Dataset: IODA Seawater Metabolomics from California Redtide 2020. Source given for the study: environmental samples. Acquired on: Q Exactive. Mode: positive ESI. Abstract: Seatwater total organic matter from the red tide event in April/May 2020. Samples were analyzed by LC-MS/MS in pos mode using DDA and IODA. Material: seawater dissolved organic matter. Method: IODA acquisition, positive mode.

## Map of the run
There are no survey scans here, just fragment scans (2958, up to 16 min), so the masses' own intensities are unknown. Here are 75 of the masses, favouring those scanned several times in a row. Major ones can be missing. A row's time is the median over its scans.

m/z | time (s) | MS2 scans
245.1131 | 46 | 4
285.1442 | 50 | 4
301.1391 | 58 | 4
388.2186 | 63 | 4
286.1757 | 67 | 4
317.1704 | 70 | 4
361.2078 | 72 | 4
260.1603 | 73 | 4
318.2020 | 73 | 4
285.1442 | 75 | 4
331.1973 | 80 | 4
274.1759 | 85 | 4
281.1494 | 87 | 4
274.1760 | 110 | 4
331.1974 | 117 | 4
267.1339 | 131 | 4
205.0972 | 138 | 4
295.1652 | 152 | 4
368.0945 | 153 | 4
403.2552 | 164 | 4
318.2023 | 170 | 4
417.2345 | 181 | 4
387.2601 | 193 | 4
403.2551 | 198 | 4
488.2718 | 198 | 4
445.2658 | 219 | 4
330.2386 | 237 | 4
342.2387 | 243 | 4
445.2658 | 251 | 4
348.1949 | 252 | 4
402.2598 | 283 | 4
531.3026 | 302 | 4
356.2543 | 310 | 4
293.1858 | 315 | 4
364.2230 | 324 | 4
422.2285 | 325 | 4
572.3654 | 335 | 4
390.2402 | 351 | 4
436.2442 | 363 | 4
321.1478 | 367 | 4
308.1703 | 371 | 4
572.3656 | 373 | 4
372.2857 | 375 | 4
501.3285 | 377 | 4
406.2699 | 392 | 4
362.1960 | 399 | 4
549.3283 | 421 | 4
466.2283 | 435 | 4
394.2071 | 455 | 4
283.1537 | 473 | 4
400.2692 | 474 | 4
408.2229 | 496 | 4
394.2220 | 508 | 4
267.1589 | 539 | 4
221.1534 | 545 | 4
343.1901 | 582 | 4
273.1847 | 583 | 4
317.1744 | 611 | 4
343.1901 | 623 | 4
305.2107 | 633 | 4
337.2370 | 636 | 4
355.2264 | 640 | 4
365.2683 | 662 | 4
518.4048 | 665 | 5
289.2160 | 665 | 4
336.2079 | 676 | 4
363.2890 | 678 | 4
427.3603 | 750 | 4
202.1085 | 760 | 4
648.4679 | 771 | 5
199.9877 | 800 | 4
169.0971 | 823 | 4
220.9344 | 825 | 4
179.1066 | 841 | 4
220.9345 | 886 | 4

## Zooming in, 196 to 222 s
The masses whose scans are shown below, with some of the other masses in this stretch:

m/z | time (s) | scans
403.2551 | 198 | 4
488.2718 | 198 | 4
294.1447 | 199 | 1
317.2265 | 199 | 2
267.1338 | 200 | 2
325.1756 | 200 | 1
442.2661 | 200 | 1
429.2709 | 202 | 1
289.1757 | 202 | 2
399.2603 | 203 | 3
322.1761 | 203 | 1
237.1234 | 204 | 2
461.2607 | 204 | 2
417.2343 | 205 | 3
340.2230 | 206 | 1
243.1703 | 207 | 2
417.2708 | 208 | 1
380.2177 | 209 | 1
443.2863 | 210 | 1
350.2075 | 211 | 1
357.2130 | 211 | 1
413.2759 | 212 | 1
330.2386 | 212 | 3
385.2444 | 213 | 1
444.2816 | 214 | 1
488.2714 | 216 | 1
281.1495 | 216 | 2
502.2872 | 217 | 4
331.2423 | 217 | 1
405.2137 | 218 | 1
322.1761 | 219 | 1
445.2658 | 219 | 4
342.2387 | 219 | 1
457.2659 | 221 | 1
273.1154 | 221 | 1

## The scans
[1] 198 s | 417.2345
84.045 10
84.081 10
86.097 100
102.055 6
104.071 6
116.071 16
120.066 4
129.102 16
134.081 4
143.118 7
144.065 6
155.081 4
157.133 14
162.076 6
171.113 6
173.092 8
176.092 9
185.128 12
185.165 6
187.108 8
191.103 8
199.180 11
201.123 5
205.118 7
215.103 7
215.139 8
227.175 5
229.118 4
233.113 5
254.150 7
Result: Ion C18H33N4O7+, likely [M+H]+ of C18H32N4O7; structure open.
Fragment ions:
- m/z 84.045 C4H6NO+
- m/z 84.081 C5H10N+
- m/z 86.097 C5H12N+
- m/z 102.055 C4H8NO2+
- m/z 104.071 C4H10NO2+
- m/z 116.071 C5H10NO2+
- m/z 120.066 C4H10NO3+
- m/z 129.102 C6H13N2O+
- m/z 134.081 C5H12NO3+
- m/z 143.118 C7H15N2O+
- m/z 144.065 C6H10NO3+
- m/z 155.081 C7H11N2O2+
- m/z 157.133 C8H17N2O+
- m/z 162.076 C6H12NO4+
- m/z 171.113 C8H15N2O2+
- m/z 173.092 C7H13N2O3+
- m/z 176.092 C7H14NO4+
- m/z 185.128 C9H17N2O2+
- m/z 185.165 C10H21N2O+
- m/z 187.108 C8H15N2O3+
- m/z 191.103 C7H15N2O4+
- m/z 199.180 C11H23N2O+
- m/z 201.123 C9H17N2O3+
- m/z 205.118 C8H17N2O4+
- m/z 215.103 C9H15N2O4+
- m/z 215.139 C10H19N2O3+
- m/z 227.175 C12H23N2O2+
- m/z 229.118 C10H17N2O4+
- m/z 233.113 C9H17N2O5+
- m/z 254.150 C12H20N3O3+

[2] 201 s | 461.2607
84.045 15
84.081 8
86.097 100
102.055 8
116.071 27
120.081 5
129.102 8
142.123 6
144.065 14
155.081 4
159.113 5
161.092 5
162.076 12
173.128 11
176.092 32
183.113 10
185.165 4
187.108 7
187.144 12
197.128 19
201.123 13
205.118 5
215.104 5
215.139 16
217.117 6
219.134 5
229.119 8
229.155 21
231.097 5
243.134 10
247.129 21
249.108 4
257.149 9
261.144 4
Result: Best ion formula, uncertain: C20H37N4O8+.
Fragment ions:
- m/z 84.045 C4H6NO+
- m/z 84.081 C5H10N+
- m/z 86.097 C5H12N+
- m/z 102.055 C4H8NO2+
- m/z 116.071 C5H10NO2+
- m/z 120.081 C8H10N+
- m/z 129.102 C6H13N2O+
- m/z 142.123 C8H16NO+
- m/z 144.065 C6H10NO3+
- m/z 155.081 C7H11N2O2+
- m/z 159.113 C7H15N2O2+
- m/z 161.092 C6H13N2O3+
- m/z 162.076 C6H12NO4+
- m/z 173.128 C8H17N2O2+
- m/z 176.092 C7H14NO4+
- m/z 183.113 C9H15N2O2+
- m/z 185.165 C10H21N2O+
- m/z 187.108 C8H15N2O3+
- m/z 187.144 C9H19N2O2+
- m/z 197.128 C10H17N2O2+
- m/z 201.123 C9H17N2O3+
- m/z 205.118 C8H17N2O4+
- m/z 215.139 C10H19N2O3+
- m/z 219.134 C9H19N2O4+
- m/z 229.119 C10H17N2O4+
- m/z 229.155 C11H21N2O3+
- m/z 231.097 C9H15N2O5+
- m/z 243.134 C11H19N2O4+
- m/z 247.129 C10H19N2O5+
- m/z 249.108 C9H17N2O6+
- m/z 257.149 C12H21N2O4+
- m/z 261.144 C11H21N2O5+

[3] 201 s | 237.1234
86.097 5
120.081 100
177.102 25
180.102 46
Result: Likely methyl (2S)-2-[(2-aminoacetyl)amino]-3-phenylpropanoate, COC(=O)C(Cc1ccccc1)NC(=O)CN or a close isomer (C12H16N2O3, [M+H]+). Likely class: Carboxylic acids and derivatives.
Fragment ions:
- m/z 86.097 C5H12N+
- m/z 120.081 C8H10N+
- m/z 177.102 C10H13N2O+ (loss of C2H4O2)
- m/z 180.102 C10H14NO2+ (loss of C2H3NO)

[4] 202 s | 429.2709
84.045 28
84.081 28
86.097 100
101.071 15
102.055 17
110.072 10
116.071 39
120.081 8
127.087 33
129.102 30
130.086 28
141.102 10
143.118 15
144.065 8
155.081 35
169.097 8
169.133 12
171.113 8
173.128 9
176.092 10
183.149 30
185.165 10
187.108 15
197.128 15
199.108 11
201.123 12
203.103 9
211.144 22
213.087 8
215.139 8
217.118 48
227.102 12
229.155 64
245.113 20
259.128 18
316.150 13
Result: Low-mass fragments fit 173.128 C8H17N2O2+, 171.113 C8H15N2O2+, 169.133 C9H17N2O+, 169.097 C8H13N2O2+, 155.081 C7H11N2O2+, 144.065 C6H10NO3+, 143.118 C7H15N2O+, 141.102 C7H13N2O+, 130.086 C6H12NO2+, 129.102 C6H13N2O+, 127.087 C6H11N2O+, 120.081 C8H10N+, 116.071 C5H10NO2+, 110.072 C5H8N3+, 102.055 C4H8NO2+, 101.071 C4H9N2O+, 86.097 C5H12N+, 84.081 C5H10N+, 84.045 C4H6NO+. Formula candidates: C20H37N4O6+ 0.13.

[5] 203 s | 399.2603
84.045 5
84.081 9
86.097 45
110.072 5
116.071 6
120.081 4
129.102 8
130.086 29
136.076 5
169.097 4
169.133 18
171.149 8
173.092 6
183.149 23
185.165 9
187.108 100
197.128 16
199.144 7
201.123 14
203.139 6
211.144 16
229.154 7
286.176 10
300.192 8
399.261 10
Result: [M+H]+ of C19H34N4O5; a weak lead is CCC(C)C(N)C(=O)NC(C)C(=O)NC(C(=O)N1CCCC1C(=O)O)C(C)C or something close to it. Likely class: Polypeptides.
Fragment ions:
- m/z 84.045 C4H6NO+
- m/z 84.081 C5H10N+
- m/z 86.097 C5H12N+
- m/z 110.072 C5H8N3+
- m/z 116.071 C5H10NO2+
- m/z 120.081 C8H10N+
- m/z 129.102 C6H13N2O+
- m/z 130.086 C6H12NO2+
- m/z 136.076 C8H10NO+
- m/z 169.097 C8H13N2O2+
- m/z 169.133 C9H17N2O+
- m/z 171.149 C9H19N2O+
- m/z 173.092 C7H13N2O3+
- m/z 183.149 C10H19N2O+
- m/z 185.165 C10H21N2O+
- m/z 187.108 C8H15N2O3+
- m/z 197.128 C10H17N2O2+
- m/z 199.144 C10H19N2O2+
- m/z 201.123 C9H17N2O3+
- m/z 203.139 C9H19N2O3+
- m/z 211.144 C11H19N2O2+
- m/z 229.154 C11H21N2O3+
- m/z 286.176 C13H24N3O4+
- m/z 300.192 C14H26N3O4+ (loss of C5H9NO)
- m/z 399.261 precursor

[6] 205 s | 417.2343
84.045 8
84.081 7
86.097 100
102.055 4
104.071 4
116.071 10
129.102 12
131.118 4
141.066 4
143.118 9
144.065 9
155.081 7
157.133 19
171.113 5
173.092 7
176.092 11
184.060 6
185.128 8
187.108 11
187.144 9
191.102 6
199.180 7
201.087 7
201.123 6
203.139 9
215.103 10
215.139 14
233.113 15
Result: Ion C18H33N4O7+, likely [M+H]+ of C18H32N4O7; structure open.
Fragment ions:
- m/z 84.045 C4H6NO+
- m/z 84.081 C5H10N+
- m/z 86.097 C5H12N+
- m/z 102.055 C4H8NO2+
- m/z 104.071 C4H10NO2+
- m/z 116.071 C5H10NO2+
- m/z 129.102 C6H13N2O+
- m/z 131.118 C6H15N2O+
- m/z 141.066 C6H9N2O2+
- m/z 143.118 C7H15N2O+
- m/z 144.065 C6H10NO3+
- m/z 155.081 C7H11N2O2+
- m/z 157.133 C8H17N2O+
- m/z 171.113 C8H15N2O2+
- m/z 173.092 C7H13N2O3+
- m/z 176.092 C7H14NO4+
- m/z 184.060 C8H10NO4+
- m/z 185.128 C9H17N2O2+
- m/z 187.108 C8H15N2O3+
- m/z 187.144 C9H19N2O2+
- m/z 191.102 C7H15N2O4+
- m/z 199.180 C11H23N2O+
- m/z 201.087 C8H13N2O4+
- m/z 201.123 C9H17N2O3+
- m/z 203.139 C9H19N2O3+
- m/z 215.103 C9H15N2O4+
- m/z 215.139 C10H19N2O3+
- m/z 233.113 C9H17N2O5+

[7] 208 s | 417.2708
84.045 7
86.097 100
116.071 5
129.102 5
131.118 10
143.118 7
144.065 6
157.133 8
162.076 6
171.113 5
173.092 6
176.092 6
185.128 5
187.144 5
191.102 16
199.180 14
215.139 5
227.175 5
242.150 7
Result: Ion C19H37N4O6+, likely [M+H]+ of C19H36N4O6; structure open.
Fragment ions:
- m/z 84.045 C4H6NO+
- m/z 86.097 C5H12N+
- m/z 116.071 C5H10NO2+
- m/z 129.102 C6H13N2O+
- m/z 131.118 C6H15N2O+
- m/z 143.118 C7H15N2O+
- m/z 144.065 C6H10NO3+
- m/z 157.133 C8H17N2O+
- m/z 162.076 C6H12NO4+
- m/z 171.113 C8H15N2O2+
- m/z 173.092 C7H13N2O3+
- m/z 176.092 C7H14NO4+
- m/z 185.128 C9H17N2O2+
- m/z 187.144 C9H19N2O2+
- m/z 191.102 C7H15N2O4+
- m/z 199.180 C11H23N2O+
- m/z 215.139 C10H19N2O3+
- m/z 227.175 C12H23N2O2+
- m/z 242.150 C11H20N3O3+

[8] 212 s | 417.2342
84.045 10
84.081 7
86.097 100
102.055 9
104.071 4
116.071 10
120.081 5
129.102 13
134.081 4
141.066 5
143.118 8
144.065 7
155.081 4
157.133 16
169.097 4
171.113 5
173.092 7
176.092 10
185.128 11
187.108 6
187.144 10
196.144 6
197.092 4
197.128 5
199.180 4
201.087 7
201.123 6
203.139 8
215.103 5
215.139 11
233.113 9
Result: Ion C18H33N4O7+, likely [M+H]+ of C18H32N4O7; structure open.
Fragment ions:
- m/z 84.045 C4H6NO+
- m/z 84.081 C5H10N+
- m/z 86.097 C5H12N+
- m/z 102.055 C4H8NO2+
- m/z 104.071 C4H10NO2+
- m/z 116.071 C5H10NO2+
- m/z 120.081 C8H10N+
- m/z 129.102 C6H13N2O+
- m/z 134.081 C5H12NO3+
- m/z 141.066 C6H9N2O2+
- m/z 143.118 C7H15N2O+
- m/z 144.065 C6H10NO3+
- m/z 155.081 C7H11N2O2+
- m/z 157.133 C8H17N2O+
- m/z 169.097 C8H13N2O2+
- m/z 171.113 C8H15N2O2+
- m/z 173.092 C7H13N2O3+
- m/z 176.092 C7H14NO4+
- m/z 185.128 C9H17N2O2+
- m/z 187.108 C8H15N2O3+
- m/z 187.144 C9H19N2O2+
- m/z 196.144 C10H18N3O+
- m/z 197.092 C9H13N2O3+
- m/z 197.128 C10H17N2O2+
- m/z 199.180 C11H23N2O+
- m/z 201.087 C8H13N2O4+
- m/z 201.123 C9H17N2O3+
- m/z 203.139 C9H19N2O3+
- m/z 215.103 C9H15N2O4+
- m/z 215.139 C10H19N2O3+
- m/z 233.113 C9H17N2O5+

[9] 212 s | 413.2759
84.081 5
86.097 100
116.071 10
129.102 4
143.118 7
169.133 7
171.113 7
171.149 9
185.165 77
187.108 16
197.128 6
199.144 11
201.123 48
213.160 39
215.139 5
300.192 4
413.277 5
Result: Ion C20H37N4O5+, likely [M+H]+ of C20H36N4O5; structure open.
Fragment ions:
- m/z 84.081 C5H10N+
- m/z 86.097 C5H12N+
- m/z 116.071 C5H10NO2+
- m/z 129.102 C6H13N2O+
- m/z 143.118 C7H15N2O+
- m/z 169.133 C9H17N2O+
- m/z 171.113 C8H15N2O2+
- m/z 171.149 C9H19N2O+
- m/z 185.165 C10H21N2O+
- m/z 187.108 C8H15N2O3+
- m/z 197.128 C10H17N2O2+
- m/z 199.144 C10H19N2O2+
- m/z 201.123 C9H17N2O3+
- m/z 213.160 C11H21N2O2+
- m/z 215.139 C10H19N2O3+
- m/z 300.192 C14H26N3O4+
- m/z 413.277 precursor

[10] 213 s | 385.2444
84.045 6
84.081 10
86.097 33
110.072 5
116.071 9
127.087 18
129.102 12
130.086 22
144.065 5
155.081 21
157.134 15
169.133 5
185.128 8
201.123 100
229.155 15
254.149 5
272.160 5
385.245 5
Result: Best ion formula, uncertain: C18H33N4O5+. Another ion of the same compound would help confirm this.
Fragment ions:
- m/z 84.045 C4H6NO+
- m/z 84.081 C5H10N+
- m/z 86.097 C5H12N+
- m/z 110.072 C5H8N3+
- m/z 116.071 C5H10NO2+
- m/z 127.087 C6H11N2O+
- m/z 129.102 C6H13N2O+
- m/z 130.086 C6H12NO2+
- m/z 144.065 C6H10NO3+
- m/z 155.081 C7H11N2O2+
- m/z 157.134 C8H17N2O+
- m/z 169.133 C9H17N2O+
- m/z 185.128 C9H17N2O2+
- m/z 201.123 C9H17N2O3+
- m/z 229.155 C11H21N2O3+
- m/z 254.149 C12H20N3O3+
- m/z 272.160 C12H22N3O4+
- m/z 385.245 precursor

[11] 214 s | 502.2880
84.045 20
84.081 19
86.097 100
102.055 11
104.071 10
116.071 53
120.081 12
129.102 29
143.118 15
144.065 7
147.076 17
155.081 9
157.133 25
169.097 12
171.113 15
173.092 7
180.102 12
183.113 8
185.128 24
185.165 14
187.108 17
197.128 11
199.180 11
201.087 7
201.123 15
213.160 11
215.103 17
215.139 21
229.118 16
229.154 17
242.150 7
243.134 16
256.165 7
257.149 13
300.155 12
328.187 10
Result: Ion C22H40N5O8+, likely [M+H]+ of C22H39N5O8; structure open. This scan alone may not settle the call.
Fragment ions:
- m/z 84.045 C4H6NO+
- m/z 84.081 C5H10N+
- m/z 86.097 C5H12N+
- m/z 102.055 C4H8NO2+
- m/z 104.071 C4H10NO2+
- m/z 116.071 C5H10NO2+
- m/z 120.081 C8H10N+
- m/z 129.102 C6H13N2O+
- m/z 143.118 C7H15N2O+
- m/z 144.065 C6H10NO3+
- m/z 147.076 C5H11N2O3+
- m/z 155.081 C7H11N2O2+
- m/z 157.133 C8H17N2O+
- m/z 169.097 C8H13N2O2+
- m/z 171.113 C8H15N2O2+
- m/z 173.092 C7H13N2O3+
- m/z 180.102 C10H14NO2+
- m/z 183.113 C9H15N2O2+
- m/z 185.128 C9H17N2O2+
- m/z 185.165 C10H21N2O+
- m/z 187.108 C8H15N2O3+
- m/z 197.128 C10H17N2O2+
- m/z 199.180 C11H23N2O+
- m/z 201.087 C8H13N2O4+
- m/z 201.123 C9H17N2O3+
- m/z 213.160 C11H21N2O2+
- m/z 215.103 C9H15N2O4+
- m/z 215.139 C10H19N2O3+
- m/z 229.118 C10H17N2O4+
- m/z 229.154 C11H21N2O3+
- m/z 242.150 C11H20N3O3+
- m/z 243.134 C11H19N2O4+
- m/z 256.165 C12H22N3O3+
- m/z 257.149 C12H21N2O4+
- m/z 300.155 C13H22N3O5+
- m/z 328.187 C15H26N3O5+

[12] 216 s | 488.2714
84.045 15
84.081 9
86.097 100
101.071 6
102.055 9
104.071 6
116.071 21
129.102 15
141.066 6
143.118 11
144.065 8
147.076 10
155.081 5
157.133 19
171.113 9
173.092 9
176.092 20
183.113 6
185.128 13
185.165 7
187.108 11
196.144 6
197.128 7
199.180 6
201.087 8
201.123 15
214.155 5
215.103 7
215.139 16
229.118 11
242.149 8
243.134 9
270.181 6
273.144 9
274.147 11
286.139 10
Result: Ion C21H38N5O8+, likely [M+H]+ of C21H37N5O8; structure open. This scan alone may not settle the call.
Fragment ions:
- m/z 84.045 C4H6NO+
- m/z 84.081 C5H10N+
- m/z 86.097 C5H12N+
- m/z 101.071 C4H9N2O+
- m/z 102.055 C4H8NO2+
- m/z 104.071 C4H10NO2+
- m/z 116.071 C5H10NO2+
- m/z 129.102 C6H13N2O+
- m/z 141.066 C6H9N2O2+
- m/z 143.118 C7H15N2O+
- m/z 144.065 C6H10NO3+
- m/z 147.076 C5H11N2O3+
- m/z 155.081 C7H11N2O2+
- m/z 157.133 C8H17N2O+
- m/z 171.113 C8H15N2O2+
- m/z 173.092 C7H13N2O3+
- m/z 176.092 C7H14NO4+
- m/z 183.113 C9H15N2O2+
- m/z 185.128 C9H17N2O2+
- m/z 185.165 C10H21N2O+
- m/z 187.108 C8H15N2O3+
- m/z 196.144 C10H18N3O+
- m/z 197.128 C10H17N2O2+
- m/z 199.180 C11H23N2O+
- m/z 201.087 C8H13N2O4+
- m/z 201.123 C9H17N2O3+
- m/z 214.155 C10H20N3O2+
- m/z 215.103 C9H15N2O4+
- m/z 215.139 C10H19N2O3+
- m/z 229.118 C10H17N2O4+
- m/z 242.149 C11H20N3O3+
- m/z 243.134 C11H19N2O4+
- m/z 270.181 C13H24N3O3+
- m/z 273.144 C12H21N2O5+
- m/z 286.139 C12H20N3O5+

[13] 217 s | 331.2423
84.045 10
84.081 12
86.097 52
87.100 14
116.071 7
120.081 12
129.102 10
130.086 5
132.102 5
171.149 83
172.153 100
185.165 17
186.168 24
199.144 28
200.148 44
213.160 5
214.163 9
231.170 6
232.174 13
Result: Low-mass fragments fit 171.149 C9H19N2O+, 129.102 C6H13N2O+, 120.081 C8H10N+, 116.071 C5H10NO2+, 86.097 C5H12N+, 84.081 C5H10N+, 84.045 C4H6NO+.

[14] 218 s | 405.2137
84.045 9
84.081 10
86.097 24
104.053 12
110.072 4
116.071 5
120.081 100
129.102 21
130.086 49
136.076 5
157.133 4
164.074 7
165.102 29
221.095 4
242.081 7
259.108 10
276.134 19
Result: Low-mass fragments fit 165.102 C9H13N2O+, 136.076 C8H10NO+, 130.086 C6H12NO2+, 129.102 C6H13N2O+, 120.081 C8H10N+, 116.071 C5H10NO2+, 86.097 C5H12N+, 84.081 C5H10N+, 84.045 C4H6NO+.

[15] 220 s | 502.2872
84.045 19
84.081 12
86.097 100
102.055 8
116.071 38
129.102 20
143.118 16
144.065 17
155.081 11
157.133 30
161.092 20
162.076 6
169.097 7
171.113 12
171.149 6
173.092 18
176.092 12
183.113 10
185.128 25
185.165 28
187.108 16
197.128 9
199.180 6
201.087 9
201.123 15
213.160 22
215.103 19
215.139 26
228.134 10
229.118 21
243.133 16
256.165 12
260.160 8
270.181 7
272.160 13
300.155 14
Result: Ion C22H40N5O8+, likely [M+H]+ of C22H39N5O8; structure open. This scan alone may not settle the call.
Fragment ions:
- m/z 84.045 C4H6NO+
- m/z 84.081 C5H10N+
- m/z 86.097 C5H12N+
- m/z 102.055 C4H8NO2+
- m/z 116.071 C5H10NO2+
- m/z 129.102 C6H13N2O+
- m/z 143.118 C7H15N2O+
- m/z 144.065 C6H10NO3+
- m/z 155.081 C7H11N2O2+
- m/z 157.133 C8H17N2O+
- m/z 161.092 C6H13N2O3+
- m/z 162.076 C6H12NO4+
- m/z 169.097 C8H13N2O2+
- m/z 171.113 C8H15N2O2+
- m/z 171.149 C9H19N2O+
- m/z 173.092 C7H13N2O3+
- m/z 176.092 C7H14NO4+
- m/z 183.113 C9H15N2O2+
- m/z 185.128 C9H17N2O2+
- m/z 185.165 C10H21N2O+
- m/z 187.108 C8H15N2O3+
- m/z 197.128 C10H17N2O2+
- m/z 199.180 C11H23N2O+
- m/z 201.087 C8H13N2O4+
- m/z 201.123 C9H17N2O3+
- m/z 213.160 C11H21N2O2+
- m/z 215.103 C9H15N2O4+
- m/z 215.139 C10H19N2O3+
- m/z 228.134 C10H18N3O3+
- m/z 229.118 C10H17N2O4+
- m/z 243.133 C11H19N2O4+
- m/z 256.165 C12H22N3O3+
- m/z 260.160 C11H22N3O4+
- m/z 270.181 C13H24N3O3+
- m/z 272.160 C12H22N3O4+
- m/z 300.155 C13H22N3O5+

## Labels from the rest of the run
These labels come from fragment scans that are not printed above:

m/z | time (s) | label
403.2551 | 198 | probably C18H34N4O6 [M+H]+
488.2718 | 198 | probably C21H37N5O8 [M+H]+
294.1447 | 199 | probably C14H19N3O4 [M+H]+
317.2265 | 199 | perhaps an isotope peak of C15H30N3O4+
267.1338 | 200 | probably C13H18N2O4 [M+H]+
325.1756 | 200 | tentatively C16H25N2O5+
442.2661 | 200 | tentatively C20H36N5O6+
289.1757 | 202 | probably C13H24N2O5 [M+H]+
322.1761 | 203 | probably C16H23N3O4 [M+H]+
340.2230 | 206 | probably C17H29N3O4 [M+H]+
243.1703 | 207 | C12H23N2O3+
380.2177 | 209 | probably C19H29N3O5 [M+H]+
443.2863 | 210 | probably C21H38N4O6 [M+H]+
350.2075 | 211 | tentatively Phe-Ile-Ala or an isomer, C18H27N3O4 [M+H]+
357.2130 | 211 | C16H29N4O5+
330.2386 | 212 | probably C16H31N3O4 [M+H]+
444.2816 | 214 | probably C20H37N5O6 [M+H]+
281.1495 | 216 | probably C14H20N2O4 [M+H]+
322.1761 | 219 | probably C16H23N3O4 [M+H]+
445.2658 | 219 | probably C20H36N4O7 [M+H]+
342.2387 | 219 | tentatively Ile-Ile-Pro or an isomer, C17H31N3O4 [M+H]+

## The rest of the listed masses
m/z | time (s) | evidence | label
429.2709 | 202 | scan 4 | unknown
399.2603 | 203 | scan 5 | tentatively CCC(C)C(N)C(=O)NC(C)C(=O)NC(C(=O)N1CCCC1C(=O)O)C(C)C or an isomer, C19H34N4O5 [M+H]+
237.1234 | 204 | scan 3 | likely methyl (2S)-2-[(2-aminoacetyl)amino]-3-phenylpropanoate or an isomer, C12H16N2O3 [M+H]+
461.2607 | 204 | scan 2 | tentatively C20H37N4O8+
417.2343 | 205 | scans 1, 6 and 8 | probably C18H32N4O7 [M+H]+
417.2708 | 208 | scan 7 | probably C19H36N4O6 [M+H]+
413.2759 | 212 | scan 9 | probably C20H36N4O5 [M+H]+
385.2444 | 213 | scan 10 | tentatively C18H33N4O5+
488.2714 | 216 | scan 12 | probably C21H37N5O8 [M+H]+
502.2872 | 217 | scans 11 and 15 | probably C22H39N5O8 [M+H]+
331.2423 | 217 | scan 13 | unknown
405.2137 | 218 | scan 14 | unknown
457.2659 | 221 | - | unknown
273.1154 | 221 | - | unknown